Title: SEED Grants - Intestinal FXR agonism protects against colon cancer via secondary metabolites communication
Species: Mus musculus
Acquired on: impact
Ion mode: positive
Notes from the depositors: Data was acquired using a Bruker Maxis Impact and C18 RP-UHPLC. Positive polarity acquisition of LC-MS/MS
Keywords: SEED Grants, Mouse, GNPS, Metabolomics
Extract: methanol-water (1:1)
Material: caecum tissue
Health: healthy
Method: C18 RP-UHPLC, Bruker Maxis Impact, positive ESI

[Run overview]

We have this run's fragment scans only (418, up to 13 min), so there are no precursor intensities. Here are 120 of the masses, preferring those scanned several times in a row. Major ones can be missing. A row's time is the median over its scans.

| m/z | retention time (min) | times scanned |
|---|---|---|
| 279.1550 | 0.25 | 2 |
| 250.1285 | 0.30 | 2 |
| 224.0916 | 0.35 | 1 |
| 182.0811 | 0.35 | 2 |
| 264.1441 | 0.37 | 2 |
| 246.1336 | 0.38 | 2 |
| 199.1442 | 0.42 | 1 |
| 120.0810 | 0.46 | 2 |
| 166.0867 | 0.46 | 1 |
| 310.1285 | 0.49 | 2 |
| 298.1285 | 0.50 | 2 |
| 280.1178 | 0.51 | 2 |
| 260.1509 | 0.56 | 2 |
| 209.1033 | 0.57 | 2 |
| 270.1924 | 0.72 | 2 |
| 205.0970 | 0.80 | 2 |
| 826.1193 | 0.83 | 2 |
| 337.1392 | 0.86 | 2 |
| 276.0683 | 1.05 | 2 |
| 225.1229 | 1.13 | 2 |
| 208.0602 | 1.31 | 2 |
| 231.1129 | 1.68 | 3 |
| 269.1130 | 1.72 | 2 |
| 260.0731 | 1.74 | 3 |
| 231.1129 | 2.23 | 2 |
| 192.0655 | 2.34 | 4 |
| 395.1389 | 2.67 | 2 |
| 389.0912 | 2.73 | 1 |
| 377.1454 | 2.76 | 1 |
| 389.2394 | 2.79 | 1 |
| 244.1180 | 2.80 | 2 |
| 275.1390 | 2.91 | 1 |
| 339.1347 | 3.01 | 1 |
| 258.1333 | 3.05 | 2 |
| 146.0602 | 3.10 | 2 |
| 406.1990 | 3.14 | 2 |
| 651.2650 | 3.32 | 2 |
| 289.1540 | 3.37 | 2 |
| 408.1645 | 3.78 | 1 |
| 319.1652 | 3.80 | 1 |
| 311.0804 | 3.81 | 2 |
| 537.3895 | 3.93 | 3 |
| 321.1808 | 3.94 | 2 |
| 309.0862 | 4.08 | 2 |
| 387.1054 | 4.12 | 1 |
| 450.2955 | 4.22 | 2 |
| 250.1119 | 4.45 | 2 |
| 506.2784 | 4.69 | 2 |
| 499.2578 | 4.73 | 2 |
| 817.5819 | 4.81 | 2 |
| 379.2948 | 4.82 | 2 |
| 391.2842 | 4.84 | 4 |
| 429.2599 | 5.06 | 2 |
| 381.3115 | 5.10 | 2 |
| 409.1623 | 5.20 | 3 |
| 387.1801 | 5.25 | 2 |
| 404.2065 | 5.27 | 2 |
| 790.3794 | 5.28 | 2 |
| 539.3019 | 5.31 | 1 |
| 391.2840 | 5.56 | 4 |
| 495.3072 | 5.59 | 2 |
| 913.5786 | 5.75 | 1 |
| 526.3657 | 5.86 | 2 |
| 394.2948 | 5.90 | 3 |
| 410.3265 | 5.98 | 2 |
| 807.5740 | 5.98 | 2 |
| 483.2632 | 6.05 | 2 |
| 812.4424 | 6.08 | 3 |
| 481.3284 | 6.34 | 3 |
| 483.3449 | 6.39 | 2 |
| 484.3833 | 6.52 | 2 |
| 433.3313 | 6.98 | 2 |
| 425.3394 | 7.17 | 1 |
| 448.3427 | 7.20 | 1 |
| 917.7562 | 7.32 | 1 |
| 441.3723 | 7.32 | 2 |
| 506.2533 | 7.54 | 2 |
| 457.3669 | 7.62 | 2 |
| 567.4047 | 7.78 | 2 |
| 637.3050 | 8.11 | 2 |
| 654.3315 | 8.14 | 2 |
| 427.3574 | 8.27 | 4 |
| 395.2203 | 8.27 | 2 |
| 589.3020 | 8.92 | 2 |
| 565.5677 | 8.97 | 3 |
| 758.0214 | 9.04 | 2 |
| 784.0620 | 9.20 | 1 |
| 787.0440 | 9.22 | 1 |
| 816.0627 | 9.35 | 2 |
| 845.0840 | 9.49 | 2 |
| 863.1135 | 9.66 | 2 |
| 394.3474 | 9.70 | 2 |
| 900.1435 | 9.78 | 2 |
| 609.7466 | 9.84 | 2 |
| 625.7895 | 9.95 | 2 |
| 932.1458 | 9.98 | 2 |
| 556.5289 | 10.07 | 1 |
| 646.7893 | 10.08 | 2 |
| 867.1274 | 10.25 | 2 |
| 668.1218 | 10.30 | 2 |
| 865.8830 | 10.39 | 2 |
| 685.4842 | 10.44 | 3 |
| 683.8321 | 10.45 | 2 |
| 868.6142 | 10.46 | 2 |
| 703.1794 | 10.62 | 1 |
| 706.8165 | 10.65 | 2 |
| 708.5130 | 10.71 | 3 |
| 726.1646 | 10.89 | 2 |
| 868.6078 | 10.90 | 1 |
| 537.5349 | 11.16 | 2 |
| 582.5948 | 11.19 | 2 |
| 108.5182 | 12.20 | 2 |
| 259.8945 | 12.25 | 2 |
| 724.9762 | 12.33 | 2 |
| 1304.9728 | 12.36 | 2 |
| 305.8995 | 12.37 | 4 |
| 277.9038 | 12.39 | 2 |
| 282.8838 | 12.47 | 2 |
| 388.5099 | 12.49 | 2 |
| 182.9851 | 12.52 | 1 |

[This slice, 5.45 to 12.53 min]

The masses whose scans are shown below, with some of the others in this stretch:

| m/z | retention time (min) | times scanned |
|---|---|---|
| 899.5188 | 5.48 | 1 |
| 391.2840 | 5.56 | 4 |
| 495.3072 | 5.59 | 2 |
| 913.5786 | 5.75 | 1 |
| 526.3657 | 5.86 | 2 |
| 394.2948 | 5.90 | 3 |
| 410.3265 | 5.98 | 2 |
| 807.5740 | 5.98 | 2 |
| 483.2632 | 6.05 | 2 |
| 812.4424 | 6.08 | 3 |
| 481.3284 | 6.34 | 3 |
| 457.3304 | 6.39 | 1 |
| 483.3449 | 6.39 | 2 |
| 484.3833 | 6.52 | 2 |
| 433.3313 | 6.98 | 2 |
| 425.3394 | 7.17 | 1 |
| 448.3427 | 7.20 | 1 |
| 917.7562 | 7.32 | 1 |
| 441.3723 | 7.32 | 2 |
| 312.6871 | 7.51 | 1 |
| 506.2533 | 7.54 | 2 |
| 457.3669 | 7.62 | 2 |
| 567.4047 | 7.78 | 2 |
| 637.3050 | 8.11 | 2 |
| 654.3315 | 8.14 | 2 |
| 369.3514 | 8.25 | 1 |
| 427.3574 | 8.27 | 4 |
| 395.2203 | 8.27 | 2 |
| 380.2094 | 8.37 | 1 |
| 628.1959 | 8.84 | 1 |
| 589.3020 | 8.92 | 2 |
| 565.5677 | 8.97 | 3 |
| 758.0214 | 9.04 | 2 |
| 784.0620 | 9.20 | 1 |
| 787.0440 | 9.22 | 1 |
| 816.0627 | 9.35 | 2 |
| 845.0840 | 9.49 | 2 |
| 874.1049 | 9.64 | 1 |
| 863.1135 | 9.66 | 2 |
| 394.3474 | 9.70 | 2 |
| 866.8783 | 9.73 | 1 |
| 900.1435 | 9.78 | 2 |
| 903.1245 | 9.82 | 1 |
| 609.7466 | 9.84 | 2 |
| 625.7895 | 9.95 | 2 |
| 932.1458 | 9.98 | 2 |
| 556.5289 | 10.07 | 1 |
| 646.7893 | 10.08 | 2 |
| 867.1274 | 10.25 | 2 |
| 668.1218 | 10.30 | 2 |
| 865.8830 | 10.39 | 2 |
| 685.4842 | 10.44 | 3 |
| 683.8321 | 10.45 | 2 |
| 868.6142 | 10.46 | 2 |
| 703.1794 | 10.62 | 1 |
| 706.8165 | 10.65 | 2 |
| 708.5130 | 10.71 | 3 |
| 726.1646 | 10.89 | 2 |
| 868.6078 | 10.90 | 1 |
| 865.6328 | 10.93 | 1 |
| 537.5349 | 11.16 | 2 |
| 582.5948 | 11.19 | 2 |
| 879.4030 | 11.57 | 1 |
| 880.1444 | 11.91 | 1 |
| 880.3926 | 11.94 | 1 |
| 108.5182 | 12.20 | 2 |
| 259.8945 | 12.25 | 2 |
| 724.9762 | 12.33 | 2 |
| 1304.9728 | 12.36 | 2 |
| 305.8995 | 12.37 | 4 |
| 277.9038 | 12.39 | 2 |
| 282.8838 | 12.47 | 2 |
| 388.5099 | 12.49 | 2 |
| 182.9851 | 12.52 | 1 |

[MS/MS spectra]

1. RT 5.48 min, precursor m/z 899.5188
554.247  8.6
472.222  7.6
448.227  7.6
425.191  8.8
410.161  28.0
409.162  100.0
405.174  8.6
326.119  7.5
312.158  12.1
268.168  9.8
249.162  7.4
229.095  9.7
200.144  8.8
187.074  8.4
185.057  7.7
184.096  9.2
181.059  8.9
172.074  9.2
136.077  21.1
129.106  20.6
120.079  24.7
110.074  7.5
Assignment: Formula: undetermined. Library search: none.

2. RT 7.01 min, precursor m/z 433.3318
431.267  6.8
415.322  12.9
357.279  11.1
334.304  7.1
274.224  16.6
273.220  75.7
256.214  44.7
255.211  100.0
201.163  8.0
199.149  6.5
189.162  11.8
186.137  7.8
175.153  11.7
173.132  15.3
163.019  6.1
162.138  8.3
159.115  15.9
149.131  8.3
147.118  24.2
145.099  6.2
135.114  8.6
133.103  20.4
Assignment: Ion formula C27H45O4+; adduct and structure open. A better scan would help confirm this.

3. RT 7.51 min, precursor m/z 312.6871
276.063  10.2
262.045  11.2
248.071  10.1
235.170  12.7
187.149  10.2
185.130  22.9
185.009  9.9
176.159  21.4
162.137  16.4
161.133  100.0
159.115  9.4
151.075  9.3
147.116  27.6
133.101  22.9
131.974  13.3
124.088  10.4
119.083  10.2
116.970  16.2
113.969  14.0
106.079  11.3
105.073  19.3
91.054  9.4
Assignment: Formula: undetermined. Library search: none.

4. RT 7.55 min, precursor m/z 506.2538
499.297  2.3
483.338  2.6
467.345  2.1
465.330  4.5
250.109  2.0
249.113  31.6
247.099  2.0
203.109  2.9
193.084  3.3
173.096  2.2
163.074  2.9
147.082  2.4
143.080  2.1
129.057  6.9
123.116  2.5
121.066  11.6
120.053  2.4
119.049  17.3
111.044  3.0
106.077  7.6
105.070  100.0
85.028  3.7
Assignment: [M+NH4]+ of C30H32O6; a weak lead is Cc1ccc(C2OCC(C3OC(c4ccc(C)cc4)OC4COC(c5ccc(C)cc5)OC43)O2)cc1 or something close to it. (p = 0.51).
Structure candidates for C30H32O6 [M+NH4]+, most likely first: Cc1ccc(C2OCC(C3OC(c4ccc(C)cc4)OC4COC(c5ccc(C)cc5)OC43)O2)cc1 0.19 | not listed 0.81
Assigned peaks: 105.070 = C8H9+ | 119.049 = C8H7O+ | 121.066 = C8H9O+ | 249.113 = C14H17O4+

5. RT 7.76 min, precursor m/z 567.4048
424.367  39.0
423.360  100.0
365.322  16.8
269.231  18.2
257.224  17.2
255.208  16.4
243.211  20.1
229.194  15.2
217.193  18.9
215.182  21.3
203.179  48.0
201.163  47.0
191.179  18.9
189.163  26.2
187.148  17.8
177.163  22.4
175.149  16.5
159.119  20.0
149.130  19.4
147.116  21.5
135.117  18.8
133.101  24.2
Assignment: Tentative composition C36H55O5+. A better scan would help confirm this.

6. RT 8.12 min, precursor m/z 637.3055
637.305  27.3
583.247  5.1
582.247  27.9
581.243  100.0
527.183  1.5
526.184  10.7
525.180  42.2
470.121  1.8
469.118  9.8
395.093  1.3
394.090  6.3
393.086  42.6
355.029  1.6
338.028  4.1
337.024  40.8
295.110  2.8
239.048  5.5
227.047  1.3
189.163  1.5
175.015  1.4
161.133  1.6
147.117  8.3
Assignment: Tentative composition C33H51O8P2+. (p = 0.58).
Structure candidates for C33H50O8P2 [M+H]+, most likely first: CC(C)(C)c1ccc(OP2(=O)OCC3(CO2)COP(=O)(Oc2ccc(C(C)(C)C)cc2C(C)(C)C)OC3)c(C(C)(C)C)c1 0.47 | not listed 0.53
Assigned peaks: 147.117 = C11H15+ | 239.048 = C11H12O4P+ | 337.024 = C11H15O8P2+ | 393.086 = C15H23O8P2+ | 469.118 = C21H27O8P2+ | 525.180 = C25H35O8P2+ | 581.243 = C29H43O8P2+ (C4H8 lost) | 637.305 = precursor

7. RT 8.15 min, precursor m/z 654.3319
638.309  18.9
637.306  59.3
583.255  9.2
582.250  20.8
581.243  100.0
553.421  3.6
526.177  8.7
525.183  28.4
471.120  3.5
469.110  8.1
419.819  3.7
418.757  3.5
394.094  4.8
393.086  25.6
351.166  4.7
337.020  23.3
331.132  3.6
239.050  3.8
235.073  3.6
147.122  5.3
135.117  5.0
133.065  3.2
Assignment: Tentative composition C33H54NO8P2+. This spectrum alone may not be enough to confirm it. (p = 0.62).
Structure candidates for C33H50O8P2 [M+NH4]+, most likely first: CC(C)(C)c1ccc(OP2(=O)OCC3(CO2)COP(=O)(Oc2ccc(C(C)(C)C)cc2C(C)(C)C)OC3)c(C(C)(C)C)c1 0.30 | not listed 0.70
Assigned peaks: 135.117 = C10H15+ | 393.086 = C15H23O8P2+ | 525.183 = C25H35O8P2+ | 526.177 = C24H34NO8P2+ | 581.243 = C29H43O8P2+ (C4H11N lost) | 582.250 = C29H44O8P2+• | 637.306 = C33H51O8P2+ (NH3 lost)

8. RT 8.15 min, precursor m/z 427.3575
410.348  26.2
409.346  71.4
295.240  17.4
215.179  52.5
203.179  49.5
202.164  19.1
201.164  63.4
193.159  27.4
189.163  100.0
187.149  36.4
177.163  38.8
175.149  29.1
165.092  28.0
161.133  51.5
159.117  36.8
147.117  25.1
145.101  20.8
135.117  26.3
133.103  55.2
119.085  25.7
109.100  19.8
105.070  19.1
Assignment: Ion formula C29H47O2+; adduct and structure open. (p = 1.00).
Assigned peaks: 105.070 = C8H9+ | 119.085 = C9H11+ | 135.117 = C10H15+ | 145.101 = C11H13+ | 147.117 = C11H15+ | 159.117 = C12H15+ | 161.133 = C12H17+ | 165.092 = C10H13O2+ | 175.149 = C13H19+ | 187.149 = C14H19+ | 193.159 = C13H21O+ | 201.164 = C15H21+ | 203.179 = C15H23+ | 409.346 = C29H45O+ (H2O lost)

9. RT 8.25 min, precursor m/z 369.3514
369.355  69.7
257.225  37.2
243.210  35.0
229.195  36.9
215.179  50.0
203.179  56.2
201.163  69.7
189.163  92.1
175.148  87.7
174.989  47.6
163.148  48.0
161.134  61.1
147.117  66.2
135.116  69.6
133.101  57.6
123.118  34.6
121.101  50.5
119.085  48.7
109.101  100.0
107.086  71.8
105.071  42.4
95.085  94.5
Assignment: Fragments with one fitting formula: 163.148 C12H19+, 147.117 C11H15+, 133.101 C10H13+, 121.101 C9H13+, 109.101 C8H13+, 107.086 C8H11+, 95.085 C7H11+. Formula: undetermined. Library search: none.

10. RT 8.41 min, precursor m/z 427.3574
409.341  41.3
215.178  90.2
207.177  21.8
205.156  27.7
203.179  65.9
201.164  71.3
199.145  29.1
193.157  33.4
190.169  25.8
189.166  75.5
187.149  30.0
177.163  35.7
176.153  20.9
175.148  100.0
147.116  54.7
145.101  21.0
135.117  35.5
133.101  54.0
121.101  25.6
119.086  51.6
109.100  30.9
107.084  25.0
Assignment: Ion formula C29H47O2+; adduct and structure open. A better scan would help confirm this. (p = 0.98).
Structure candidates for C29H46O2 [M+H]+, most likely first: CC1C(=O)CCC2(C)C1CCC1(C)C2CCC2C3C4OCC3(CCC4(C)C)CCC21C 0.13 | CC1(C)CCC23CCC4(C)C(CCC5C6(C)CCC(=O)C(C)(C)C6CCC54C)C2C1O3 0.08 | not listed 0.79
Assigned peaks: 109.100 = C8H13+ | 119.086 = C9H11+ | 121.101 = C9H13+ | 133.101 = C10H13+ | 135.117 = C10H15+ | 145.101 = C11H13+ | 175.148 = C13H19+ | 177.163 = C13H21+ | 187.149 = C14H19+ | 201.164 = C15H21+ | 203.179 = C15H23+

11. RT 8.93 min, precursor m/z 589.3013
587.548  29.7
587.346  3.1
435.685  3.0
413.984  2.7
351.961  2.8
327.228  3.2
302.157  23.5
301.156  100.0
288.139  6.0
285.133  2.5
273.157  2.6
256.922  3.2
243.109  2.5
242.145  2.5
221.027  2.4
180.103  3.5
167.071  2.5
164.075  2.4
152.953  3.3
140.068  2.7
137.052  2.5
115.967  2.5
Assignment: Likely formula C33H40N4O6 ([M+H]+, ion C33H41N4O6+). A better scan would help confirm this. (p = 0.72).
Structure candidates for C33H40N4O6 [M+H]+, most likely first: CCC1=C(C)C(=Cc2[nH]c(Cc3[nH]c(C=C4NC(=O)C(CC)=C4C)c(C)c3CCC(=O)O)c(CCC(=O)O)c2C)NC1=O 0.18 | CCC1=C(C)C(=Cc2[nH]c(Cc3[nH]c(C=C4NC(=O)C(C)=C4CC)c(C)c3CCC(=O)O)c(CCC(=O)O)c2C)NC1=O 0.14 | CCC1=C(C)C(=O)N=C1Cc1[nH]c(Cc2[nH]c(CC3=NC(=O)C(C)=C3CC)c(C)c2CCC(=O)O)c(CCC(=O)O)c1C 0.05 | CCC1=C(C)C(=O)NC1=Cc1[nH]c(Cc2[nH]c(CC3=NC(=O)C(C)=C3CC)c(CCC(=O)O)c2C)c(C)c1CCC(=O)O 0.03 | not listed 0.60
Assigned peaks: 288.139 = C20H18NO+ | 301.156 = C17H21N2O3+

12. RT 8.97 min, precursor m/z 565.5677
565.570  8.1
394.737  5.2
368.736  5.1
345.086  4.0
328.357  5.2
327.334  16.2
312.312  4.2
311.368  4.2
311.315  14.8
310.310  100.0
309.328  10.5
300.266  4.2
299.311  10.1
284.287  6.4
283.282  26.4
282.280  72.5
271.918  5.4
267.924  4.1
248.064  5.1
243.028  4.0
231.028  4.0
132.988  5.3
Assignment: Tentative composition C36H73N2O2+. (p = 0.54).
Structure candidates for C36H72N2O2 [M+H]+, most likely first: N-[2-(hexadecanoylamino)ethyl]octadecanamide, CCCCCCCCCCCCCCCCCC(=O)NCCNC(=O)CCCCCCCCCCCCCCC 0.15 | N-[4-(hexadecanoylamino)butyl]hexadecanamide, CCCCCCCCCCCCCCCC(=O)NCCCCNC(=O)CCCCCCCCCCCCCCC 0.04 | not listed 0.81
Assigned peaks: 282.280 = C18H36NO+ | 309.328 = C20H41N2+ | 310.310 = C20H40NO+ | 311.368 = C22H47+ | 328.357 = C21H46NO+ | 565.570 = precursor

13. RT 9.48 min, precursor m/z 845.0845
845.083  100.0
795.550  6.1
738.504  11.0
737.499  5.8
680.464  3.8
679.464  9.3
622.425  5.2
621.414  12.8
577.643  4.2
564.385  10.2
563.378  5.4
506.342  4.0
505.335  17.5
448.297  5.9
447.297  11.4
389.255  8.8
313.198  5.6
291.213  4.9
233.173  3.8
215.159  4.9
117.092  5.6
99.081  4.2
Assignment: Fragments with one fitting formula: 99.081 C6H11O+. Formula: undetermined. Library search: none.

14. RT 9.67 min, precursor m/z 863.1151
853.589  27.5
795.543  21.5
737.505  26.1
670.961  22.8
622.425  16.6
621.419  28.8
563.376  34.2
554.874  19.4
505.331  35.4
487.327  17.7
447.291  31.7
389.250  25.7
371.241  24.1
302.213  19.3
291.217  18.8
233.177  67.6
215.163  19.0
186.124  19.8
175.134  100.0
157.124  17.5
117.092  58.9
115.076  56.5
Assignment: Fragments with one fitting formula: 115.076 C6H11O2+. Formula: undetermined. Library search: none.

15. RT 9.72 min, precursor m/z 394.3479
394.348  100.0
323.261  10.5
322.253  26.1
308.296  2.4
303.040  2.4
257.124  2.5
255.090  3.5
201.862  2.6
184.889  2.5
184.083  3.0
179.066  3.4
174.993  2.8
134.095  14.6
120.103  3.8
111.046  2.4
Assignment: [M+H]+ of C28H43N; probably DODPA, CC(C)(C)CC(C)(C)c1ccc(Nc2ccc(C(C)(C)CC(C)(C)C)cc2)cc1 or a near isomer. (p = 0.74). Class: Benzene and substituted derivatives. A better scan would help confirm this.
Structure candidates for C28H43N [M+H]+, most likely first: DODPA, CC(C)(C)CC(C)(C)c1ccc(Nc2ccc(C(C)(C)CC(C)(C)C)cc2)cc1 0.43 | CCCCCC(C)(C)c1ccc(Nc2ccc(C(C)(C)CCCCC)cc2)cc1 0.09 | CCCC(C)C(C)(C)c1ccc(Nc2ccc(C(C)(C)C(C)CCC)cc2)cc1 0.03 | not listed 0.45
Assigned peaks: 322.253 = C23H32N+ (C5H12 lost) | 323.261 = C23H33N+• | 394.348 = precursor

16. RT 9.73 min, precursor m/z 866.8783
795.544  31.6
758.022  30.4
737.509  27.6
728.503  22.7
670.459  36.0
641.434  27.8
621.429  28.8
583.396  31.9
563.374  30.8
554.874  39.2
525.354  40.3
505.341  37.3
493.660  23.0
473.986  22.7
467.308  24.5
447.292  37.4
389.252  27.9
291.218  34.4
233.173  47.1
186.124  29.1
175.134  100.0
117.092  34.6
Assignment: Fragments with one fitting formula: 117.092 C6H13O2+. Formula: undetermined. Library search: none.

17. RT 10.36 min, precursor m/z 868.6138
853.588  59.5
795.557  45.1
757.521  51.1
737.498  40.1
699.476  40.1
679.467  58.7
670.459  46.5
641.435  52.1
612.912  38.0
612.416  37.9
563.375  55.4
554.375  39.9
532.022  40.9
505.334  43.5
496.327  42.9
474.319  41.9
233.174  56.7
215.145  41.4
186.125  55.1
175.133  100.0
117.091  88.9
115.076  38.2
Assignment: Fragments with one fitting formula: 117.091 C6H13O2+, 115.076 C6H11O2+. Formula: undetermined. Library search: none.

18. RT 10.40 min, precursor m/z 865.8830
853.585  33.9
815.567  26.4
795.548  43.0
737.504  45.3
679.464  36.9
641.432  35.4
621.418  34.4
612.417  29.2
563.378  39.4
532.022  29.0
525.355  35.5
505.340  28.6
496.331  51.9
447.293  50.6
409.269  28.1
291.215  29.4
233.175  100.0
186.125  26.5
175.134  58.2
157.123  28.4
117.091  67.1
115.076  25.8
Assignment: Fragments with one fitting formula: 157.123 C9H17O2+, 117.091 C6H13O2+, 115.076 C6H11O2+. Formula: undetermined. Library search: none.

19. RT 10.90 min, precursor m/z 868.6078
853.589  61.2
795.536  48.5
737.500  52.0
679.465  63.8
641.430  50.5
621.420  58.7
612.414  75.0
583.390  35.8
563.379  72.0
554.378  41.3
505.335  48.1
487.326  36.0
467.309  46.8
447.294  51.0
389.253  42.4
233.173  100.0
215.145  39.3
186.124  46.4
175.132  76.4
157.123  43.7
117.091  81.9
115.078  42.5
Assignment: Fragments with one fitting formula: 157.123 C9H17O2+, 117.091 C6H13O2+. Formula: undetermined. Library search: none.

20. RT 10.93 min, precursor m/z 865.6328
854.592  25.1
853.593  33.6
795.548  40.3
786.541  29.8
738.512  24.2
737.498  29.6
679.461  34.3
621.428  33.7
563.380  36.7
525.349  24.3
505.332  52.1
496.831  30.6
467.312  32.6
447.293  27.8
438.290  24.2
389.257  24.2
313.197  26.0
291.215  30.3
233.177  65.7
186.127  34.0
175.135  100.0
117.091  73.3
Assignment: Formula: undetermined. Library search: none.

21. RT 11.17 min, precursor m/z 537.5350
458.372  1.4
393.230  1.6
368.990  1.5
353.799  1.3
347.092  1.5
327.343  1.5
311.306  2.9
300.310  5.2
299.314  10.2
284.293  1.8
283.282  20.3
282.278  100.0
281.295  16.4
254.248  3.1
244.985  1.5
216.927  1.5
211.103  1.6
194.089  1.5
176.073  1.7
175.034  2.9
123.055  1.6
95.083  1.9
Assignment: Likely formula C34H68N2O2 ([M+H]+, ion C34H69N2O2+). A better scan would help confirm this. (p = 0.93).
Structure candidates for C34H68N2O2 [M+H]+, most likely first: N-[2-(hexadecanoylamino)ethyl]hexadecanamide, CCCCCCCCCCCCCCCC(=O)NCCNC(=O)CCCCCCCCCCCCCCC 0.45 | not listed 0.55
Assigned peaks: 281.295 = C18H37N2+ | 282.278 = C18H36NO+

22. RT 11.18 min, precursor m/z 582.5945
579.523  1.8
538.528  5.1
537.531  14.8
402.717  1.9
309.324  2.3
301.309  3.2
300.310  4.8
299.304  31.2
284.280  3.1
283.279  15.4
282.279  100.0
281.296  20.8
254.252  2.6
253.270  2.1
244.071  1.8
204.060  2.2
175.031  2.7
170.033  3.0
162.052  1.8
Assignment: [M+NH4]+ of C36H72N2O2; a weak lead is N-[2-(hexadecanoylamino)ethyl]octadecanamide, CCCCCCCCCCCCCCCCCC(=O)NCCNC(=O)CCCCCCCCCCCCCCC or something close to it. (p = 0.70).
Assigned peaks: 281.296 = C18H37N2+ | 282.279 = C18H36NO+

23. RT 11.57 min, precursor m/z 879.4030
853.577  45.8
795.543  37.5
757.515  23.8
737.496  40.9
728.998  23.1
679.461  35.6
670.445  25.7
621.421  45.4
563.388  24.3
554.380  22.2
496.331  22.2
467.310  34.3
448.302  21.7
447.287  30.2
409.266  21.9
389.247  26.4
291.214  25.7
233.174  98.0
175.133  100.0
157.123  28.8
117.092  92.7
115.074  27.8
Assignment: Fragments with one fitting formula: 157.123 C9H17O2+, 117.092 C6H13O2+. Formula: undetermined. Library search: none.

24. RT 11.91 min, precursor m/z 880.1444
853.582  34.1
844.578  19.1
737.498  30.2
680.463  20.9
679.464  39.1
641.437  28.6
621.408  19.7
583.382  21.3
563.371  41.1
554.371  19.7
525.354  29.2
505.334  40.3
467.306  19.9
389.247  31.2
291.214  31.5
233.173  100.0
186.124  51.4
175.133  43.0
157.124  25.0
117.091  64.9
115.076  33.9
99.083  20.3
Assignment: Fragments with one fitting formula: 117.091 C6H13O2+, 115.076 C6H11O2+. Formula: undetermined. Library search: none.

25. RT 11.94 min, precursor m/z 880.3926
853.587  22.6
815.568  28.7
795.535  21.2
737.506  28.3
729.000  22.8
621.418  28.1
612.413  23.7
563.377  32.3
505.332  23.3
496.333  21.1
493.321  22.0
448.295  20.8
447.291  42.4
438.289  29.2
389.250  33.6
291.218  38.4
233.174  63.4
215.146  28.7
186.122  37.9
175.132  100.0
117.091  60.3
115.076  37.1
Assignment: Fragments with one fitting formula: 117.091 C6H13O2+, 115.076 C6H11O2+. Formula: undetermined. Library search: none.

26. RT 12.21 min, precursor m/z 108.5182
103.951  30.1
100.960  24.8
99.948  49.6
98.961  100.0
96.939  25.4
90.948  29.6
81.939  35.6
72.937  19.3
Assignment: Reads as inorganic or metal-containing ion. (p = 0.80)

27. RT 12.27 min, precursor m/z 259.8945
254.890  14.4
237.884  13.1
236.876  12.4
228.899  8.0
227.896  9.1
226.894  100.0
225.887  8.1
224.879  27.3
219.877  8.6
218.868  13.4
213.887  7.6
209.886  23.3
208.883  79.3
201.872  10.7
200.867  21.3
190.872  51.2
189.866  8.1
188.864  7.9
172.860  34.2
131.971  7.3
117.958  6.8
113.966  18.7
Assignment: Reads as inorganic or metal-containing ion. (p = 0.80)

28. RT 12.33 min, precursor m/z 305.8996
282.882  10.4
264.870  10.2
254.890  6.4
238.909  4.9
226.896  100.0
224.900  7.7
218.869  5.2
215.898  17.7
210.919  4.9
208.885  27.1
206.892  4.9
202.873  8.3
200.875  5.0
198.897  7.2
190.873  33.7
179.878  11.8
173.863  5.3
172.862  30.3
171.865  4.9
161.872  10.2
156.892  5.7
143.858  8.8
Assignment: Reads as inorganic or metal-containing ion. (p = 0.80)

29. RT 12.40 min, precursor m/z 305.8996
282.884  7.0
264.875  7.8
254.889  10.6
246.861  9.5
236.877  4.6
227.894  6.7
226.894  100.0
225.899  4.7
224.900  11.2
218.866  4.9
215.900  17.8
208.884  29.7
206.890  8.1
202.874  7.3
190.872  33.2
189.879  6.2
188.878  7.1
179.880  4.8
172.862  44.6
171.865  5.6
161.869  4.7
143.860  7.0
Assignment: Reads as inorganic or metal-containing ion. (p = 0.80)

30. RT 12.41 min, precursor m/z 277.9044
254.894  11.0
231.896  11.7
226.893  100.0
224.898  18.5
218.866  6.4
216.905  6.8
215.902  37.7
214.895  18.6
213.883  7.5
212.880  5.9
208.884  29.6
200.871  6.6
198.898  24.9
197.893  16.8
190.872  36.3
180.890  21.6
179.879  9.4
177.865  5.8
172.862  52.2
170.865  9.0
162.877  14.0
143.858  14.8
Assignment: Reads as inorganic or metal-containing ion. (p = 0.80)

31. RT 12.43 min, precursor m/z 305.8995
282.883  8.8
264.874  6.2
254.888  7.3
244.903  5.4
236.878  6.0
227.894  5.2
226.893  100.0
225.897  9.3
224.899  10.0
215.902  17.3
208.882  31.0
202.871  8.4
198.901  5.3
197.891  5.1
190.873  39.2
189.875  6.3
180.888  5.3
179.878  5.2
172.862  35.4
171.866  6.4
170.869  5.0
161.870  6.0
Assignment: Reads as inorganic or metal-containing ion. (p = 0.80)

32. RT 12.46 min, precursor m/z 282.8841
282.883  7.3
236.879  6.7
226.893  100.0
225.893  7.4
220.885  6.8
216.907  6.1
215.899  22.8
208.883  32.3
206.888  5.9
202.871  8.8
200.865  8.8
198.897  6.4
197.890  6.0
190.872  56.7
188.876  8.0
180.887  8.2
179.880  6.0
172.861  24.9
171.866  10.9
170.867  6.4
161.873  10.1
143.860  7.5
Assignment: Reads as inorganic or metal-containing ion. (p = 0.80)

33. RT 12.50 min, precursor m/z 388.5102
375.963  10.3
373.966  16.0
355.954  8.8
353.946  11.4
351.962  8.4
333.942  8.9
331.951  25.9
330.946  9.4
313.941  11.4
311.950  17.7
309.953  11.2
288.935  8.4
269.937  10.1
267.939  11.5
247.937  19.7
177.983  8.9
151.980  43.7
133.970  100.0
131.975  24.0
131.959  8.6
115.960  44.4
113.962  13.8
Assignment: Reads as inorganic or metal-containing ion. (p = 0.65)

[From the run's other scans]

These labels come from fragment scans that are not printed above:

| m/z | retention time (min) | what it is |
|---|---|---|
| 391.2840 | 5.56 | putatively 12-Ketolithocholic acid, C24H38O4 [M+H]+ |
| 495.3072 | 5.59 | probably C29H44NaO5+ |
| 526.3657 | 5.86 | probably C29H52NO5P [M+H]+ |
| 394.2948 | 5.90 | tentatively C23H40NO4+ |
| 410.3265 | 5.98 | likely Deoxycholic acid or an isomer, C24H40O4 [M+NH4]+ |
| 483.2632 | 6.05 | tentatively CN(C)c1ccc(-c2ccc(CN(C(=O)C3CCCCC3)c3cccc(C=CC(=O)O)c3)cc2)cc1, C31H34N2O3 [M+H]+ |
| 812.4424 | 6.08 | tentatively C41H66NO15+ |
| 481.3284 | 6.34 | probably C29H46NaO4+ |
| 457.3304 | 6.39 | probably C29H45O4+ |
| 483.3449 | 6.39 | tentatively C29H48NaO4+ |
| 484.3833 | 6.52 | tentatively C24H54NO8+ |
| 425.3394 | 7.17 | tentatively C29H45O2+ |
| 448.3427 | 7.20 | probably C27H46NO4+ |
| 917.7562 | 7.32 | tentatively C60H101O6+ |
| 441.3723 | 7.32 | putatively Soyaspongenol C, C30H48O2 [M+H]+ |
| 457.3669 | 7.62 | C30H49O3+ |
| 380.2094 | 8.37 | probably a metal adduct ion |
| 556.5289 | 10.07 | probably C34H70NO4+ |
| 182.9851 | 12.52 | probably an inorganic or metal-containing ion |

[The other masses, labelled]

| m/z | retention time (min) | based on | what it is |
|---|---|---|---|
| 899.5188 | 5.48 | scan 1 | unknown |
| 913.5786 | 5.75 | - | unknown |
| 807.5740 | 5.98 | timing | probably [2M+Na]+ of the molecule that gives 410.3265 (likely Deoxycholic acid or an isomer) |
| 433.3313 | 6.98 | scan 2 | probably C27H45O4+ |
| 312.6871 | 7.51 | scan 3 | unknown |
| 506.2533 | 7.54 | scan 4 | tentatively Cc1ccc(C2OCC(C3OC(c4ccc(C)cc4)OC4COC(c5ccc(C)cc5)OC43)O2)cc1 or an isomer, C30H32O6 [M+NH4]+, usually a lab contaminant |
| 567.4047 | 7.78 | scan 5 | tentatively C36H55O5+ |
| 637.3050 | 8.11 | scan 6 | tentatively C33H51O8P2+ |
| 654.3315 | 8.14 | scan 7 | tentatively C33H54NO8P2+ |
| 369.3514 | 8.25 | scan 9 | unknown |
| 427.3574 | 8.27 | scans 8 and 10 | C29H47O2+ |
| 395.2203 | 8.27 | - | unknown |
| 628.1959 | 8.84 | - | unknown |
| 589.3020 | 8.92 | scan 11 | probably C33H40N4O6 [M+H]+ |
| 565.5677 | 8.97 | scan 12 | tentatively C36H73N2O2+ |
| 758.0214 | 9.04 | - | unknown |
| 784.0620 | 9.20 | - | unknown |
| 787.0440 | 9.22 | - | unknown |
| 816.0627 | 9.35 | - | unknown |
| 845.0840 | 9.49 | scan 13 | unknown |
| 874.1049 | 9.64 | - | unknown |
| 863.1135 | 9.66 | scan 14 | unknown |
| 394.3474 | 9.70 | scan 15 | likely DODPA or an isomer, C28H43N [M+H]+, usually a lab contaminant |
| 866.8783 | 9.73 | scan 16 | unknown |
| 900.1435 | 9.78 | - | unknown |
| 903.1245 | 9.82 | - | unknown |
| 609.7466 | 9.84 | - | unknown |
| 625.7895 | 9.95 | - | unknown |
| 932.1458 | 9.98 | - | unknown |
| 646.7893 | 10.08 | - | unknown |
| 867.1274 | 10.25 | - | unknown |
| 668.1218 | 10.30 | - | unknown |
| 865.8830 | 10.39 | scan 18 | unknown |
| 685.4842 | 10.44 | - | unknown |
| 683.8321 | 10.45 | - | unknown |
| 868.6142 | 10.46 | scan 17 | unknown |
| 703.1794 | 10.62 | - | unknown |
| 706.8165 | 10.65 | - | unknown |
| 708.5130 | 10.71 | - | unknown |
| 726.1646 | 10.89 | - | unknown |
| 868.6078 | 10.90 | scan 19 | unknown |
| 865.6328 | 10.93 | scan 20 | unknown |
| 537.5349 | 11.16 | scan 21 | probably C34H68N2O2 [M+H]+ |
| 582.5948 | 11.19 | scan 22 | tentatively N-[2-(hexadecanoylamino)ethyl]octadecanamide or an isomer, C36H72N2O2 [M+NH4]+, usually a lab contaminant |
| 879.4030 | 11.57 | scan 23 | unknown |
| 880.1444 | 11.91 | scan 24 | unknown |
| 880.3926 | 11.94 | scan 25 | unknown |
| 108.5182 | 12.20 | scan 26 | probably an inorganic or metal-containing ion |
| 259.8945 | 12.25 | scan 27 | probably an inorganic or metal-containing ion |
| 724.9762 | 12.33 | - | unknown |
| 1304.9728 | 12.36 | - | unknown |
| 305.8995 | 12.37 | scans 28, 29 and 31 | probably an inorganic or metal-containing ion |
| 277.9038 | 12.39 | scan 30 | probably an inorganic or metal-containing ion |
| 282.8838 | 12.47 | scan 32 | probably an inorganic or metal-containing ion |
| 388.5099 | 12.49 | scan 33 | probably an inorganic or metal-containing ion |

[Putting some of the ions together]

- At 5.98 min, 2 masses probably come from one molecule, likely Deoxycholic acid or an isomer (C24H40O4): 410.3265 [M+NH4]+ and 807.5740 [2M+Na]+.